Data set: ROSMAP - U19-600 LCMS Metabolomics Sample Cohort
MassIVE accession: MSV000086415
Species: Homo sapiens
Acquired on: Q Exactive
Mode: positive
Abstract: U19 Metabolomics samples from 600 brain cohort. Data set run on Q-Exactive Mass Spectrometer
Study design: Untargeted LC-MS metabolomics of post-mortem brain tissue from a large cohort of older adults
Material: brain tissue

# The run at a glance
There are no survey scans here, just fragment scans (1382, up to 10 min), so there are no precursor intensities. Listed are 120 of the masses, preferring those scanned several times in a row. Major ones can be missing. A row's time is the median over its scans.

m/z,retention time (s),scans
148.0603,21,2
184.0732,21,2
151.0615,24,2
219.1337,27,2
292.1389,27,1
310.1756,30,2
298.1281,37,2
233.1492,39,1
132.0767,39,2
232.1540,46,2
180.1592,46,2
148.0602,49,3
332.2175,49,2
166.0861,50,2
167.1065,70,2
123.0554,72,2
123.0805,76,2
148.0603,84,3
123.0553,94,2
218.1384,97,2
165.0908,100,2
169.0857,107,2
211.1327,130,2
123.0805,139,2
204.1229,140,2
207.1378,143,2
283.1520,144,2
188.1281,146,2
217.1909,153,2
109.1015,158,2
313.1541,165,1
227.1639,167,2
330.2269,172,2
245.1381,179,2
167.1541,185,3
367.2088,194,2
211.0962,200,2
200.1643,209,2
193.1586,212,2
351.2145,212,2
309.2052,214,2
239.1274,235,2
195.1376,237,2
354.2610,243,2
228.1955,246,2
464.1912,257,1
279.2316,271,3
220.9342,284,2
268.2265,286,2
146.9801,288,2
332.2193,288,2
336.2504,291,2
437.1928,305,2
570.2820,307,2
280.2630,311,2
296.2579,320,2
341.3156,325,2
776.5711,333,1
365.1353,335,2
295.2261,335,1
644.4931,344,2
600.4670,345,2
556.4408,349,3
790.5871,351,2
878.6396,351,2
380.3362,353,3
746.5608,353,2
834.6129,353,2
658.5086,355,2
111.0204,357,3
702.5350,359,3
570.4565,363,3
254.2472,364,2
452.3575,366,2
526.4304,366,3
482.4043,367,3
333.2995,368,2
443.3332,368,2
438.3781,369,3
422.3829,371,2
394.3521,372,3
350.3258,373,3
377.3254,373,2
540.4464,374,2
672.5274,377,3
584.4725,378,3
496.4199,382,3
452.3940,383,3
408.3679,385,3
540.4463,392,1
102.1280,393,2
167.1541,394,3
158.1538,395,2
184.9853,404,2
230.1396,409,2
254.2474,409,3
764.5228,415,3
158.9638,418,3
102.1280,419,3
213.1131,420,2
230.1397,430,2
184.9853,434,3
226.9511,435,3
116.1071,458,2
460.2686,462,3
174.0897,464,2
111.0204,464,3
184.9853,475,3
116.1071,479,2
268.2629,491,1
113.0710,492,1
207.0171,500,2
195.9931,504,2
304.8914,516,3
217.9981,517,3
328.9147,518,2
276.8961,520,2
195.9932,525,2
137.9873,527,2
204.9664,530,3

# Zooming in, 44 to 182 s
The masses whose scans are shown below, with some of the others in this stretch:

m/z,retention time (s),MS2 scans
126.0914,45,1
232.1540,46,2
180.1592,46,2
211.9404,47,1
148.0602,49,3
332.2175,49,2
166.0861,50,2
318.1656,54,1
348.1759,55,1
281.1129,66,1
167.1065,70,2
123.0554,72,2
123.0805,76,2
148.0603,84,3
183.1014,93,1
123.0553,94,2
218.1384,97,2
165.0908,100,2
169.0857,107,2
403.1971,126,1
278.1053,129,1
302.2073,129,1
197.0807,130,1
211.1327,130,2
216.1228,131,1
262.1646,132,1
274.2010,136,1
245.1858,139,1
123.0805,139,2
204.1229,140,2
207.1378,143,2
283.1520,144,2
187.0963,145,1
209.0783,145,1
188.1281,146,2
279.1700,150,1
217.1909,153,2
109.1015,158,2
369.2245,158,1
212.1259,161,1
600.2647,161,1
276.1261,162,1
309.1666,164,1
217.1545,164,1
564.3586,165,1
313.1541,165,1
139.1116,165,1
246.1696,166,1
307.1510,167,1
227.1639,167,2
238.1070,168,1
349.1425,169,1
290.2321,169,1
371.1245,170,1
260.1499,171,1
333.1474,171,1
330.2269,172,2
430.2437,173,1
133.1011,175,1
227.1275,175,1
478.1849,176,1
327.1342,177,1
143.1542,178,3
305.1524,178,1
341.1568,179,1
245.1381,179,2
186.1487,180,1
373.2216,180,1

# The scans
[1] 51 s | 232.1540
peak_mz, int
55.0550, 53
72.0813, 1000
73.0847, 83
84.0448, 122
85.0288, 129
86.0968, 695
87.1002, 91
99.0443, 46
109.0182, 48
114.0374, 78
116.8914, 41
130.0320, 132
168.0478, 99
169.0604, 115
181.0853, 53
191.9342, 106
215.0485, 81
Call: Composition C11H22NO4+; not identified further. Confidence 1.00. Likely class: Carboxylic acids and derivatives.
Peaks: 99.0443: C5H7O2+; 86.0968: C5H12N+; 85.0288: C4H5O2+; 84.0448: C4H6NO+; 72.0813: C4H10N+; 55.0550: C4H7+

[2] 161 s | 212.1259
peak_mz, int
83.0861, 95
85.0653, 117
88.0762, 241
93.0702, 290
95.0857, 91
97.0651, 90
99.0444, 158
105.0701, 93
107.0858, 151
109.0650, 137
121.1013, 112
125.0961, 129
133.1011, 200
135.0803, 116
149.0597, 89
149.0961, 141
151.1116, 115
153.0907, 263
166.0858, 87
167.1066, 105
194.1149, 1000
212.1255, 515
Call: Formula candidates: C9H19NNaO3+, score 0.14. Neutral losses: H2O to 194.1149. Small ions: 88.0762 C4H10NO+, 85.0653 C5H9O+, 83.0861 C6H11+.

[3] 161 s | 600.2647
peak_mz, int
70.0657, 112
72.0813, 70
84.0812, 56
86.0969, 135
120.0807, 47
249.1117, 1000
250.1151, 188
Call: Tentatively Lyoniresinol 9'-glucoside, COc1cc(C2c3c(cc(OC)c(O)c3OC)CC(CO)C2COC2OC(CO)C(O)C(O)C2O)cc(OC)c1O or a related isomer (C28H38O13, [M+NH4]+). Confidence 0.66. Likely class: Lignan glycosides.
Peaks: 249.1117: C14H17O4+

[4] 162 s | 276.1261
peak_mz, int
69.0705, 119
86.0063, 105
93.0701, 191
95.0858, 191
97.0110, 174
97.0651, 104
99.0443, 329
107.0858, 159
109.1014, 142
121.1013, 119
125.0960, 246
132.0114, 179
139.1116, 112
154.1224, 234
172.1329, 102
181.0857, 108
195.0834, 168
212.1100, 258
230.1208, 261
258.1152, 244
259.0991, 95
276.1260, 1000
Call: [M+H]+ of C12H21NO4S; best candidate, uncertain: 2-(7-carboxyheptyl)-1,3-thiazolidine-4-carboxylic acid, O=C(O)CCCCCCCC1NC(C(=O)O)CS1. Confidence 0.55. Likely class: Carboxylic acids and derivatives.
Peaks: 276.1260: C12H22NO4S+ precursor; 258.1152: C12H20NO3S+; 230.1208: C11H20NO2S+; 212.1100: C11H18NOS+; 195.0834: C11H15OS+; 181.0857: C10H13O3+; 172.1329: C9H18NO2+; 154.1224: C9H16NO+; 139.1116: C9H15O+; 132.0114: C4H6NO2S+; 125.0960: C8H13O+; 121.1013: C9H13+; 109.1014: C8H13+; 107.0858: C8H11+; 99.0443: C5H7O2+; 97.0651: C6H9O+; 97.0110: C5H5S+; 95.0858: C7H11+; 93.0701: C7H9+; 86.0063: C3H4NS+; 69.0705: C5H9+
Possible structures for C12H21NO4S [M+H]+ (probability): 2-(7-carboxyheptyl)-1,3-thiazolidine-4-carboxylic acid, O=C(O)CCCCCCCC1NC(C(=O)O)CS1: 55%; none of these: 45%

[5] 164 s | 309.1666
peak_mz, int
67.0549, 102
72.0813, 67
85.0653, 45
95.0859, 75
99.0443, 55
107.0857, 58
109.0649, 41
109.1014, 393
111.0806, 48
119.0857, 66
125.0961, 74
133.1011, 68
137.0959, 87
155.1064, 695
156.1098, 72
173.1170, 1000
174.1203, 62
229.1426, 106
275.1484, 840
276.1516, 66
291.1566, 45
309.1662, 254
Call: Best ion formula, uncertain: C15H26NaO5+. Another ion of the same compound would help confirm this. Confidence 0.88.
Peaks: 309.1662: C15H26NaO5+ precursor; 291.1566: C15H24NaO4+; 173.1170: C9H17O3+; 155.1064: C9H15O2+; 137.0959: C9H13O+; 133.1011: C10H13+; 125.0961: C8H13O+; 119.0857: C9H11+; 111.0806: C7H11O+; 109.1014: C8H13+; 109.0649: C7H9O+; 107.0857: C8H11+; 99.0443: C5H7O2+; 95.0859: C7H11+; 85.0653: C5H9O+; 67.0549: C5H7+

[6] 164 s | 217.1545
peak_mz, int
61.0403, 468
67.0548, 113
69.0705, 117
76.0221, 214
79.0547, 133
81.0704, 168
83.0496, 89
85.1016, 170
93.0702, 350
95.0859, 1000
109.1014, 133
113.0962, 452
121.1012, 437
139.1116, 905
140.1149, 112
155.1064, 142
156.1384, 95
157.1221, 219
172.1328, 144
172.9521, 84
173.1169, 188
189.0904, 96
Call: Ion C10H21N2O3+, likely [M+H]+ of C10H20N2O3; structure open. This scan alone may not settle the call. Confidence 0.74.
Peaks: 173.1169: C9H17O3+; 172.1328: C9H18NO2+; 157.1221: C9H17O2+; 156.1384: C9H18NO+; 155.1064: C9H15O2+; 139.1116: C9H15O+; 121.1012: C9H13+; 113.0962: C7H13O+; 109.1014: C8H13+; 95.0859: C7H11+; 93.0702: C7H9+; 85.1016: C6H13+; 83.0496: C5H7O+; 81.0704: C6H9+; 79.0547: C6H7+; 69.0705: C5H9+; 67.0548: C5H7+

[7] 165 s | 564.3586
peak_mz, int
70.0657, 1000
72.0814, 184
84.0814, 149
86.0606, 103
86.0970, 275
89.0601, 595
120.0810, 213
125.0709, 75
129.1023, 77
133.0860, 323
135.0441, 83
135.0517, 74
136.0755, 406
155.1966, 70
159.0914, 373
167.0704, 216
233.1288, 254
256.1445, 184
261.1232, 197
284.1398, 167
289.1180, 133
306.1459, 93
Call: Composition C24H54NO13+; not identified further. This scan alone may not settle the call. Confidence 0.95.
Peaks: 167.0704: C9H11O3+; 135.0441: C8H7O2+; 133.0860: C6H13O3+; 89.0601: C4H9O2+

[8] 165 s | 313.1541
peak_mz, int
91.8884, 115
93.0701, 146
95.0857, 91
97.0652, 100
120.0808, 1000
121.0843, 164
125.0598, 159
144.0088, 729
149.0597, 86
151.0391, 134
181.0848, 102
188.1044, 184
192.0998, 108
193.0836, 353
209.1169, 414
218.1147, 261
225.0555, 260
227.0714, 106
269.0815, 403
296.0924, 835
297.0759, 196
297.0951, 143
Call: Ion C18H21N2O3+, likely [M+H]+ of C18H20N2O3; structure open. Confidence 0.75.
Peaks: 227.0714: C14H11O3+; 225.0555: C14H9O3+; 209.1169: C12H17O3+; 151.0391: C8H7O3+; 149.0597: C9H9O2+; 125.0598: C7H9O2+; 120.0808: C8H10N+; 97.0652: C6H9O+; 95.0857: C7H11+; 93.0701: C7H9+
Possible structures for C18H20N2O3 [M+H]+ (probability): Phe-Phe, NC(Cc1ccccc1)C(=O)NC(Cc1ccccc1)C(=O)O: 25%; none of these: 75%

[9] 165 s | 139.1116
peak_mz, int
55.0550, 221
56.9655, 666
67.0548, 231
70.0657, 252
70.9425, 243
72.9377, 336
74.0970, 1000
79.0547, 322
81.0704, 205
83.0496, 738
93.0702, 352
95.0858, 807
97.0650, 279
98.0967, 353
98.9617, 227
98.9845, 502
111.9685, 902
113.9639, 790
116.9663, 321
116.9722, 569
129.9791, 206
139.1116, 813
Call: Neutral losses: C3H6 to 97.0650, C2H6O to 93.0702, C4H8 to 83.0496. Small ions: 98.0967 C6H12N+, 97.0650 C6H9O+, 95.0858 C7H11+, 93.0702 C7H9+, 83.0496 C5H7O+, 81.0704 C6H9+, 79.0547 C6H7+.

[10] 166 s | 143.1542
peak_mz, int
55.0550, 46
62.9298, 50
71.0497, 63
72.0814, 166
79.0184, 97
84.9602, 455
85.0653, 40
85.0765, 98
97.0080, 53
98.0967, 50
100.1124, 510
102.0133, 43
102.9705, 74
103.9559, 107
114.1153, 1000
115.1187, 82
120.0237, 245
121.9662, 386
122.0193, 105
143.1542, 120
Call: Ion C8H19N2+, likely [M+H]+ of C8H18N2; structure open. Confidence 0.82.
Peaks: 143.1542: C8H19N2+ precursor; 100.1124: C6H14N+; 98.0967: C6H12N+; 85.0765: C4H9N2+; 72.0814: C4H10N+; 55.0550: C4H7+

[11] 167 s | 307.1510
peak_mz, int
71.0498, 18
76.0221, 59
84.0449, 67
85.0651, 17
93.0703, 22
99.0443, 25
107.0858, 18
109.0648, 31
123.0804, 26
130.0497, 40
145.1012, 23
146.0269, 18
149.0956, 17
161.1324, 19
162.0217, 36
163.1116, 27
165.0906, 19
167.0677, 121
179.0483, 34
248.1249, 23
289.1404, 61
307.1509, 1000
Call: Best ion formula, uncertain: C15H24NaO5+. This scan alone may not settle the call. Confidence 0.83.
Peaks: 307.1509: C15H24NaO5+ precursor; 289.1404: C15H22NaO4+; 167.0677: C7H12NaO3+; 165.0906: C10H13O2+; 163.1116: C11H15O+; 161.1324: C12H17+; 149.0956: C10H13O+; 145.1012: C11H13+; 123.0804: C8H11O+; 109.0648: C7H9O+; 107.0858: C8H11+; 99.0443: C5H7O2+; 93.0703: C7H9+; 85.0651: C5H9O+; 71.0498: C4H7O+

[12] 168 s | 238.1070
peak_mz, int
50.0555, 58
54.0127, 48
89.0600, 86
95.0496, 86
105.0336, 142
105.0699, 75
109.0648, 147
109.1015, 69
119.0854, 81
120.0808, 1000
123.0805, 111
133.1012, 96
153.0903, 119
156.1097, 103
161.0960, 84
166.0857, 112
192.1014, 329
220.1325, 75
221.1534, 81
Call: [M+H]+ of C12H15NO4; best candidate, uncertain: N-lactoyl-phenylalanine, CC(O)C(=O)NC(Cc1ccccc1)C(=O)O. Confidence 0.60.
Peaks: 192.1014: C11H14NO2+; 166.0857: C9H12NO2+; 161.0960: C11H13O+; 153.0903: C9H13O2+; 133.1012: C10H13+; 123.0805: C8H11O+; 120.0808: C8H10N+; 119.0854: C9H11+; 109.1015: C8H13+; 109.0648: C7H9O+; 105.0699: C8H9+; 105.0336: C7H5O+; 95.0496: C6H7O+; 89.0600: C4H9O2+
Possible structures for C12H15NO4 [M+H]+ (probability): N-lactoyl-phenylalanine, CC(O)C(=O)NC(Cc1ccccc1)C(=O)O: 60%; none of these: 40%

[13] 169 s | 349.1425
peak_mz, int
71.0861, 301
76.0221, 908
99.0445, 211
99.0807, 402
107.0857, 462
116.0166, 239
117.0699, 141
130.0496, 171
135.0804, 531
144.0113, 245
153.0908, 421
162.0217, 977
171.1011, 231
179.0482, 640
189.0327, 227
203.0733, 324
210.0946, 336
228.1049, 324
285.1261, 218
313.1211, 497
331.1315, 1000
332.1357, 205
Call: Ion C14H25N2O6S+, likely [M+H]+ of C14H24N2O6S; structure open. Confidence 0.90. Likely class: Carboxylic acids and derivatives.
Peaks: 313.1211: C14H21N2O4S+; 285.1261: C13H21N2O3S+; 228.1049: C11H18NO2S+; 210.0946: C11H16NOS+; 203.0733: C9H15O3S+; 179.0482: C5H11N2O3S+; 171.1011: C9H15O3+; 162.0217: C5H8NO3S+; 153.0908: C9H13O2+; 144.0113: C5H6NO2S+; 135.0804: C9H11O+; 130.0496: C5H8NO3+; 117.0699: C9H9+; 116.0166: C4H6NOS+; 107.0857: C8H11+; 99.0807: C6H11O+; 99.0445: C5H7O2+; 76.0221: C2H6NS+; 71.0861: C5H11+
Possible structures for C14H24N2O6S [M+H]+ (probability): CCCCCC(=O)C(CC(=O)O)SCC(N)C(=O)NCC(=O)O (in silico): 10%; none of these: 90%

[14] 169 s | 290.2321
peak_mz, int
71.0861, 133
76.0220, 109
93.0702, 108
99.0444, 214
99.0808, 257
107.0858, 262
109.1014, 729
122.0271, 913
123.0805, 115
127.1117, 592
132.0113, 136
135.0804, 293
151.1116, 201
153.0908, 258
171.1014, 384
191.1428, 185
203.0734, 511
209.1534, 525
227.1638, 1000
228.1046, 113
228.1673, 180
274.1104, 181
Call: Ion C15H32NO4+, likely [M+NH4]+ of C15H28O4; structure open. Confidence 0.83.
Peaks: 227.1638: C13H23O3+; 209.1534: C13H21O2+; 191.1428: C13H19O+; 153.0908: C9H13O2+; 151.1116: C10H15O+; 135.0804: C9H11O+; 127.1117: C8H15O+; 123.0805: C8H11O+; 109.1014: C8H13+; 107.0858: C8H11+; 99.0808: C6H11O+; 99.0444: C5H7O2+; 93.0702: C7H9+; 71.0861: C5H11+

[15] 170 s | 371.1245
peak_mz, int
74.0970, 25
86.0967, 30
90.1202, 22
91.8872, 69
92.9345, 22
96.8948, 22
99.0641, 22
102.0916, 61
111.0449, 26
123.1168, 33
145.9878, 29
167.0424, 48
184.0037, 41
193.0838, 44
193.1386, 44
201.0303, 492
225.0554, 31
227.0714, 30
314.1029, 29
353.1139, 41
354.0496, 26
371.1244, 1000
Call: Appears at about the same time as scan 13, and together they fit one molecule, C14H24N2O6S, as [M+H]+ there and [M+Na]+ here. That would make the ion C14H24N2NaO6S+.
Peaks: 371.1244: C14H24N2NaO6S+ precursor; 353.1139: C14H22N2NaO5S+; 314.1029: C12H21NNaO5S+; 227.0714: C9H16NaO3S+; 225.0554: C9H14NaO3S+; 193.0838: C9H14NaO3+; 167.0424: C5H8N2NaO3+; 145.9878: C2H5NNaO3S+; 123.1168: C9H15+; 111.0449: C6H7O2+; 102.0916: C5H12NO+; 86.0967: C5H12N+; 74.0970: C4H12N+

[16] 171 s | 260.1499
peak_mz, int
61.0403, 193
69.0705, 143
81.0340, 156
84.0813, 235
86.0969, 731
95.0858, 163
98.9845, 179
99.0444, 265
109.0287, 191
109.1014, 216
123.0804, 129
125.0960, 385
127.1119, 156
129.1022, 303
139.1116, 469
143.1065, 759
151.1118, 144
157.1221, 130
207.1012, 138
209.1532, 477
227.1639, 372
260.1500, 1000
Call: Best ion formula, uncertain: C12H22NO5+. This scan alone may not settle the call. Confidence 0.79.
Peaks: 260.1500: C12H22NO5+ precursor; 207.1012: C12H15O3+; 157.1221: C9H17O2+; 151.1118: C10H15O+; 143.1065: C8H15O2+; 139.1116: C9H15O+; 127.1119: C8H15O+; 125.0960: C8H13O+; 123.0804: C8H11O+; 109.1014: C8H13+; 109.0287: C6H5O2+; 99.0444: C5H7O2+; 95.0858: C7H11+; 81.0340: C5H5O+; 69.0705: C5H9+

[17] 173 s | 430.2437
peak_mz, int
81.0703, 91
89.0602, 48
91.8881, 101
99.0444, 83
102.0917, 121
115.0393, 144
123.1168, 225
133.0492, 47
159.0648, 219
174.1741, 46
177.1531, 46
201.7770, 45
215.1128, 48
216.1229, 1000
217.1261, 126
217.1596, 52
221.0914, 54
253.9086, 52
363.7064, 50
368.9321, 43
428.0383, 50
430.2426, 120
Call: [M+H]+ of C21H35NO8, probably COC(=O)CCC(=O)OCCN1C(C)(C)CC(OC(=O)CCC(=O)OC)CC1(C)C. Confidence 0.75.
Peaks: 430.2426: C21H36NO8+ precursor; 217.1596: C15H21O+; 216.1229: C10H18NO4+; 159.0648: C7H11O4+ from *CCOC(=O)CCC(=O)OC; 133.0492: C5H9O4+ from *OC(=O)CCC(=O)OC; 123.1168: C9H15+; 115.0393: C5H7O3+ from *C(=O)CCC(=O)OC; 102.0917: C5H12NO+; 99.0444: C5H7O2+; 89.0602: C4H9O2+ from *CCC(=O)OC; 81.0703: C6H9+
Possible structures for C21H35NO8 [M+H]+ (probability): COC(=O)CCC(=O)OCCN1C(C)(C)CC(OC(=O)CCC(=O)OC)CC1(C)C: 75%; none of these: 25%

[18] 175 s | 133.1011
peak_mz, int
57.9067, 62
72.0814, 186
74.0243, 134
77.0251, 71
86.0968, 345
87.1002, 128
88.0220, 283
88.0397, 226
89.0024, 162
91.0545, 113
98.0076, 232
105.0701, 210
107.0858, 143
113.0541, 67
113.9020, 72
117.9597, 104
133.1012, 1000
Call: Neutral losses: C2H4 to 105.0701, C3H6 to 91.0545. Small ions: 107.0858 C8H11+, 105.0701 C8H9+, 91.0545 C7H7+.

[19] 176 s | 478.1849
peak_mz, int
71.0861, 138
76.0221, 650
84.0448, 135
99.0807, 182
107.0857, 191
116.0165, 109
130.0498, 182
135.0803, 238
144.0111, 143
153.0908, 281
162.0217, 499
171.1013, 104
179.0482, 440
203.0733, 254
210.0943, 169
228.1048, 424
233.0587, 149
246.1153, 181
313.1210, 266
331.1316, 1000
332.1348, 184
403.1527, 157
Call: Ion C19H32N3O9S+, likely [M+H]+ of C19H31N3O9S; structure open. Confidence 0.98.
Peaks: 403.1527: C17H27N2O7S+; 313.1210: C14H21N2O4S+; 228.1048: C11H18NO2S+; 210.0943: C11H16NOS+; 203.0733: C9H15O3S+; 179.0482: C5H11N2O3S+; 171.1013: C9H15O3+; 162.0217: C5H8NO3S+; 153.0908: C9H13O2+; 144.0111: C5H6NO2S+; 135.0803: C9H11O+; 130.0498: C5H8NO3+; 116.0165: C4H6NOS+; 107.0857: C8H11+; 99.0807: C6H11O+; 84.0448: C4H6NO+; 76.0221: C2H6NS+; 71.0861: C5H11+
Possible structures for C19H31N3O9S [M+H]+ (probability): CCCCCC(=O)C(CC(=O)O)SCC(NC(=O)CCC(N)C(=O)O)C(=O)NCC(=O)O (in silico): 5%; NC(CCC(=O)NC(CSC1CC(=O)OC1CCCCCO)C(=O)NCC(=O)O)C(=O)O (in silico): 4%; CCCCCC(=O)CC(SCC(NC(=O)CCC(N)C(=O)O)C(=O)NCC(=O)O)C(=O)O (in silico): 3%; none of these: 88%

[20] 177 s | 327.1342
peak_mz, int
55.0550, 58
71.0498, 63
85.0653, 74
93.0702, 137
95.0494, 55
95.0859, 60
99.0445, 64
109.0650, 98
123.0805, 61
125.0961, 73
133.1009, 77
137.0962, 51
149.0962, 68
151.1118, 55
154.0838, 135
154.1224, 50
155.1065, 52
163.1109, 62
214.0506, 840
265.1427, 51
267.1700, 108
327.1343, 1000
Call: Ion C13H24N2NaO4S+, likely [M+Na]+ of C13H24N2O4S; structure open. Another ion of the same compound would help confirm this. Confidence 0.77.
Peaks: 327.1343: C13H24N2NaO4S+ precursor; 214.0506: C7H13NNaO3S+; 163.1109: C11H15O+; 155.1065: C9H15O2+; 154.1224: C9H16NO+; 154.0838: C6H13NNaO2+; 151.1118: C10H15O+; 149.0962: C10H13O+; 137.0962: C9H13O+; 133.1009: C10H13+; 125.0961: C8H13O+; 123.0805: C8H11O+; 109.0650: C7H9O+; 99.0445: C5H7O2+; 95.0859: C7H11+; 95.0494: C6H7O+; 93.0702: C7H9+; 85.0653: C5H9O+; 71.0498: C4H7O+; 55.0550: C4H7+

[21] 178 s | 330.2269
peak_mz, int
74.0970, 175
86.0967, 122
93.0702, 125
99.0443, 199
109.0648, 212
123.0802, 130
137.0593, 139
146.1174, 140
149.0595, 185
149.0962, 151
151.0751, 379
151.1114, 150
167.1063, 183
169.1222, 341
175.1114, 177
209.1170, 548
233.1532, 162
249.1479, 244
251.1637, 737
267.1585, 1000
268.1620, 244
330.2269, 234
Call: Ion C17H32NO5+, likely [M+NH4]+ of C17H28O5; structure open. Confidence 0.71.
Peaks: 330.2269: C17H32NO5+ precursor; 267.1585: C15H23O4+; 251.1637: C15H23O3+; 249.1479: C15H21O3+; 233.1532: C15H21O2+; 175.1114: C12H15O+; 169.1222: C10H17O2+; 167.1063: C10H15O2+; 151.1114: C10H15O+; 151.0751: C9H11O2+; 149.0962: C10H13O+; 149.0595: C9H9O2+; 137.0593: C8H9O2+; 123.0802: C8H11O+; 109.0648: C7H9O+; 99.0443: C5H7O2+; 93.0702: C7H9+
Possible structures for C17H28O5 [M+NH4]+ (probability): Arteether, CCOC1OC2OC3(C)CCC4C(C)CCC(C1C)C24OO3: 12%; none of these: 88%

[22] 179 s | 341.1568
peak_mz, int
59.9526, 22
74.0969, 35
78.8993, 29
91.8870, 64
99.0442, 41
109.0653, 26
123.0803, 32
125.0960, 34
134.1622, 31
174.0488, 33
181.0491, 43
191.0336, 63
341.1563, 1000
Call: Composition C15H26NaO7+; not identified further. Another ion of the same compound would help confirm this.

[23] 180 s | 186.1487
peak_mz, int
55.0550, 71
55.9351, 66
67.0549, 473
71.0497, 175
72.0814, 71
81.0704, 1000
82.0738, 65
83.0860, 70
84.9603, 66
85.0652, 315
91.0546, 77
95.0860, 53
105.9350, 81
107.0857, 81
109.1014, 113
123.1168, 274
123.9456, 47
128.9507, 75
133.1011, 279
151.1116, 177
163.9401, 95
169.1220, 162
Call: Ion C10H20NO2+, likely [M+NH4]+ of C10H16O2; structure open. Confidence 0.80.
Peaks: 169.1220: C10H17O2+; 151.1116: C10H15O+; 133.1011: C10H13+; 123.1168: C9H15+; 109.1014: C8H13+; 107.0857: C8H11+; 95.0860: C7H11+; 91.0546: C7H7+; 85.0652: C5H9O+; 83.0860: C6H11+; 81.0704: C6H9+; 71.0497: C4H7O+; 67.0549: C5H7+; 55.0550: C4H7+

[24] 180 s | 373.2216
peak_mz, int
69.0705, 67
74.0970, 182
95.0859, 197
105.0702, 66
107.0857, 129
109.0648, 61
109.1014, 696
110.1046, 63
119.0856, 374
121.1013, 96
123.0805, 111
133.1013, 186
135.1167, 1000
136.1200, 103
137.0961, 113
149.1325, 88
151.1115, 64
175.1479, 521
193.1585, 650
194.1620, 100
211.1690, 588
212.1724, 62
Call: Ion C19H33O7+, likely [M+H]+ of C19H32O7; structure open. Confidence 0.97. Likely class: Fatty Acyls.
Peaks: 211.1690: C13H23O2+; 193.1585: C13H21O+; 175.1479: C13H19+; 151.1115: C10H15O+; 149.1325: C11H17+; 137.0961: C9H13O+; 135.1167: C10H15+; 133.1013: C10H13+; 123.0805: C8H11O+; 121.1013: C9H13+; 119.0856: C9H11+; 109.1014: C8H13+; 109.0648: C7H9O+; 107.0857: C8H11+; 105.0702: C8H9+; 95.0859: C7H11+; 69.0705: C5H9+
Possible structures for C19H32O7 [M+H]+ (probability): CC1=CC(=O)CC(C)(C)C1CCC(C)OC1OC(CO)C(O)C(O)C1O: 12%; none of these: 88%

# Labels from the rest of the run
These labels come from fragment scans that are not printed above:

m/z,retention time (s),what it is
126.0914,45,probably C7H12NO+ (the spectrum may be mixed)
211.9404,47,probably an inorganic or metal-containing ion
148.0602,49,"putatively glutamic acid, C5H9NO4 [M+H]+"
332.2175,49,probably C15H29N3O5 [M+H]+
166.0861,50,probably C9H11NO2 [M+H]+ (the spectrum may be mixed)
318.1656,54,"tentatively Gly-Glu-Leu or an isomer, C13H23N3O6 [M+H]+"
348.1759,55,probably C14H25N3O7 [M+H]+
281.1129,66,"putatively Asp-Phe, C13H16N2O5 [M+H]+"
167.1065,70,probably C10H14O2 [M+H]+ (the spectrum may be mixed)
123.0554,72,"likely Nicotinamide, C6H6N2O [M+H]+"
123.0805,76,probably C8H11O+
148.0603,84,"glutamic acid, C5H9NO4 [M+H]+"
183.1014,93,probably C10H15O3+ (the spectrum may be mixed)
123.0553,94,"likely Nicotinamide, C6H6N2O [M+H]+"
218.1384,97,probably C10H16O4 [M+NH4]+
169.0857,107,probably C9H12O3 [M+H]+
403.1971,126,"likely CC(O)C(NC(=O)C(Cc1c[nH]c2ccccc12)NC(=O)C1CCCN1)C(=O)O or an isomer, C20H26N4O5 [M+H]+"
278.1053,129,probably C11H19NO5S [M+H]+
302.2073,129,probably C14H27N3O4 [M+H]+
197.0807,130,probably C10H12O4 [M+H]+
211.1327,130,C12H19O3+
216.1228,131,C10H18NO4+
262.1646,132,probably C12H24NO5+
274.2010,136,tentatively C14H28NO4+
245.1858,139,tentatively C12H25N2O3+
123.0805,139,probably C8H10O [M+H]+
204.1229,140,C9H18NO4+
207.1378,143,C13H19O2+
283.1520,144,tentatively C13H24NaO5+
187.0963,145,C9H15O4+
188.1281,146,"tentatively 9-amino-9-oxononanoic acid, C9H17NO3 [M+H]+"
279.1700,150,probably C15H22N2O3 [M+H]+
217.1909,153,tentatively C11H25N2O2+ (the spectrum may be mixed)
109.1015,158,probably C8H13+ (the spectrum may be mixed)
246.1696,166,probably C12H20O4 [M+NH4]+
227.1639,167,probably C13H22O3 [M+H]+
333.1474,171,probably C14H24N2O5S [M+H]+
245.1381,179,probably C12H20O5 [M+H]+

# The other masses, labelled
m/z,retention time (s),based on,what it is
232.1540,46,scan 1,C11H22NO4+
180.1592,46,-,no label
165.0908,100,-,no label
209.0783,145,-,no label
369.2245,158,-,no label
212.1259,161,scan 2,no label
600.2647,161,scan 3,"tentatively Lyoniresinol 9'-glucoside or an isomer, C28H38O13 [M+NH4]+"
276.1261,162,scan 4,"tentatively 2-(7-carboxyheptyl)-1,3-thiazolidine-4-carboxylic acid, C12H21NO4S [M+H]+"
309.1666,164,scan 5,tentatively C15H26NaO5+
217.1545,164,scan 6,probably C10H20N2O3 [M+H]+
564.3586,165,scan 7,probably C24H54NO13+
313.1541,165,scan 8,probably C18H20N2O3 [M+H]+
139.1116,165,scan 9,no label
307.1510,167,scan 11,tentatively C15H24NaO5+
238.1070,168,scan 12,"tentatively N-lactoyl-phenylalanine, C12H15NO4 [M+H]+"
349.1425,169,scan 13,probably C14H24N2O6S [M+H]+
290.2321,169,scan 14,probably C15H28O4 [M+NH4]+
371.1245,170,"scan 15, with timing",probably [M+Na]+ of the molecule that gives 349.1425 (C14H24N2O6S)
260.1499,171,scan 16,tentatively C12H22NO5+
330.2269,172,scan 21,probably C17H28O5 [M+NH4]+
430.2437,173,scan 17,"likely COC(=O)CCC(=O)OCCN1C(C)(C)CC(OC(=O)CCC(=O)OC)CC1(C)C, C21H35NO8 [M+H]+, usually a lab contaminant"
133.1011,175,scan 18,no label
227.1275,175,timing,probably [M+H-H2O]+ of the molecule that gives 245.1381 (C12H20O5)
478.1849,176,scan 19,probably C19H31N3O9S [M+H]+
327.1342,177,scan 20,probably C13H24N2O4S [M+Na]+
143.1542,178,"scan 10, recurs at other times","probably C8H18N2 [M+H]+ (perhaps background, or a peak's tail)"
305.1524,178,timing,probably [M+H]+ of the molecule that gives 327.1342 (C13H24N2O4S)
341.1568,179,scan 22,probably C15H26NaO7+
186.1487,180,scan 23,probably C10H16O2 [M+NH4]+
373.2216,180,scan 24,probably C19H32O7 [M+H]+

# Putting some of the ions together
- At 169 s, 2 masses probably come from one molecule, C14H24N2O6S: 349.1425 [M+H]+ and 371.1245 [M+Na]+.
- At 177 s, 2 masses probably come from one molecule, C13H24N2O4S: 327.1342 [M+Na]+ and 305.1524 [M+H]+.
- At 179 s, 2 masses probably come from one molecule, C12H20O5: 245.1381 [M+H]+ and 227.1275 [M+H-H2O]+.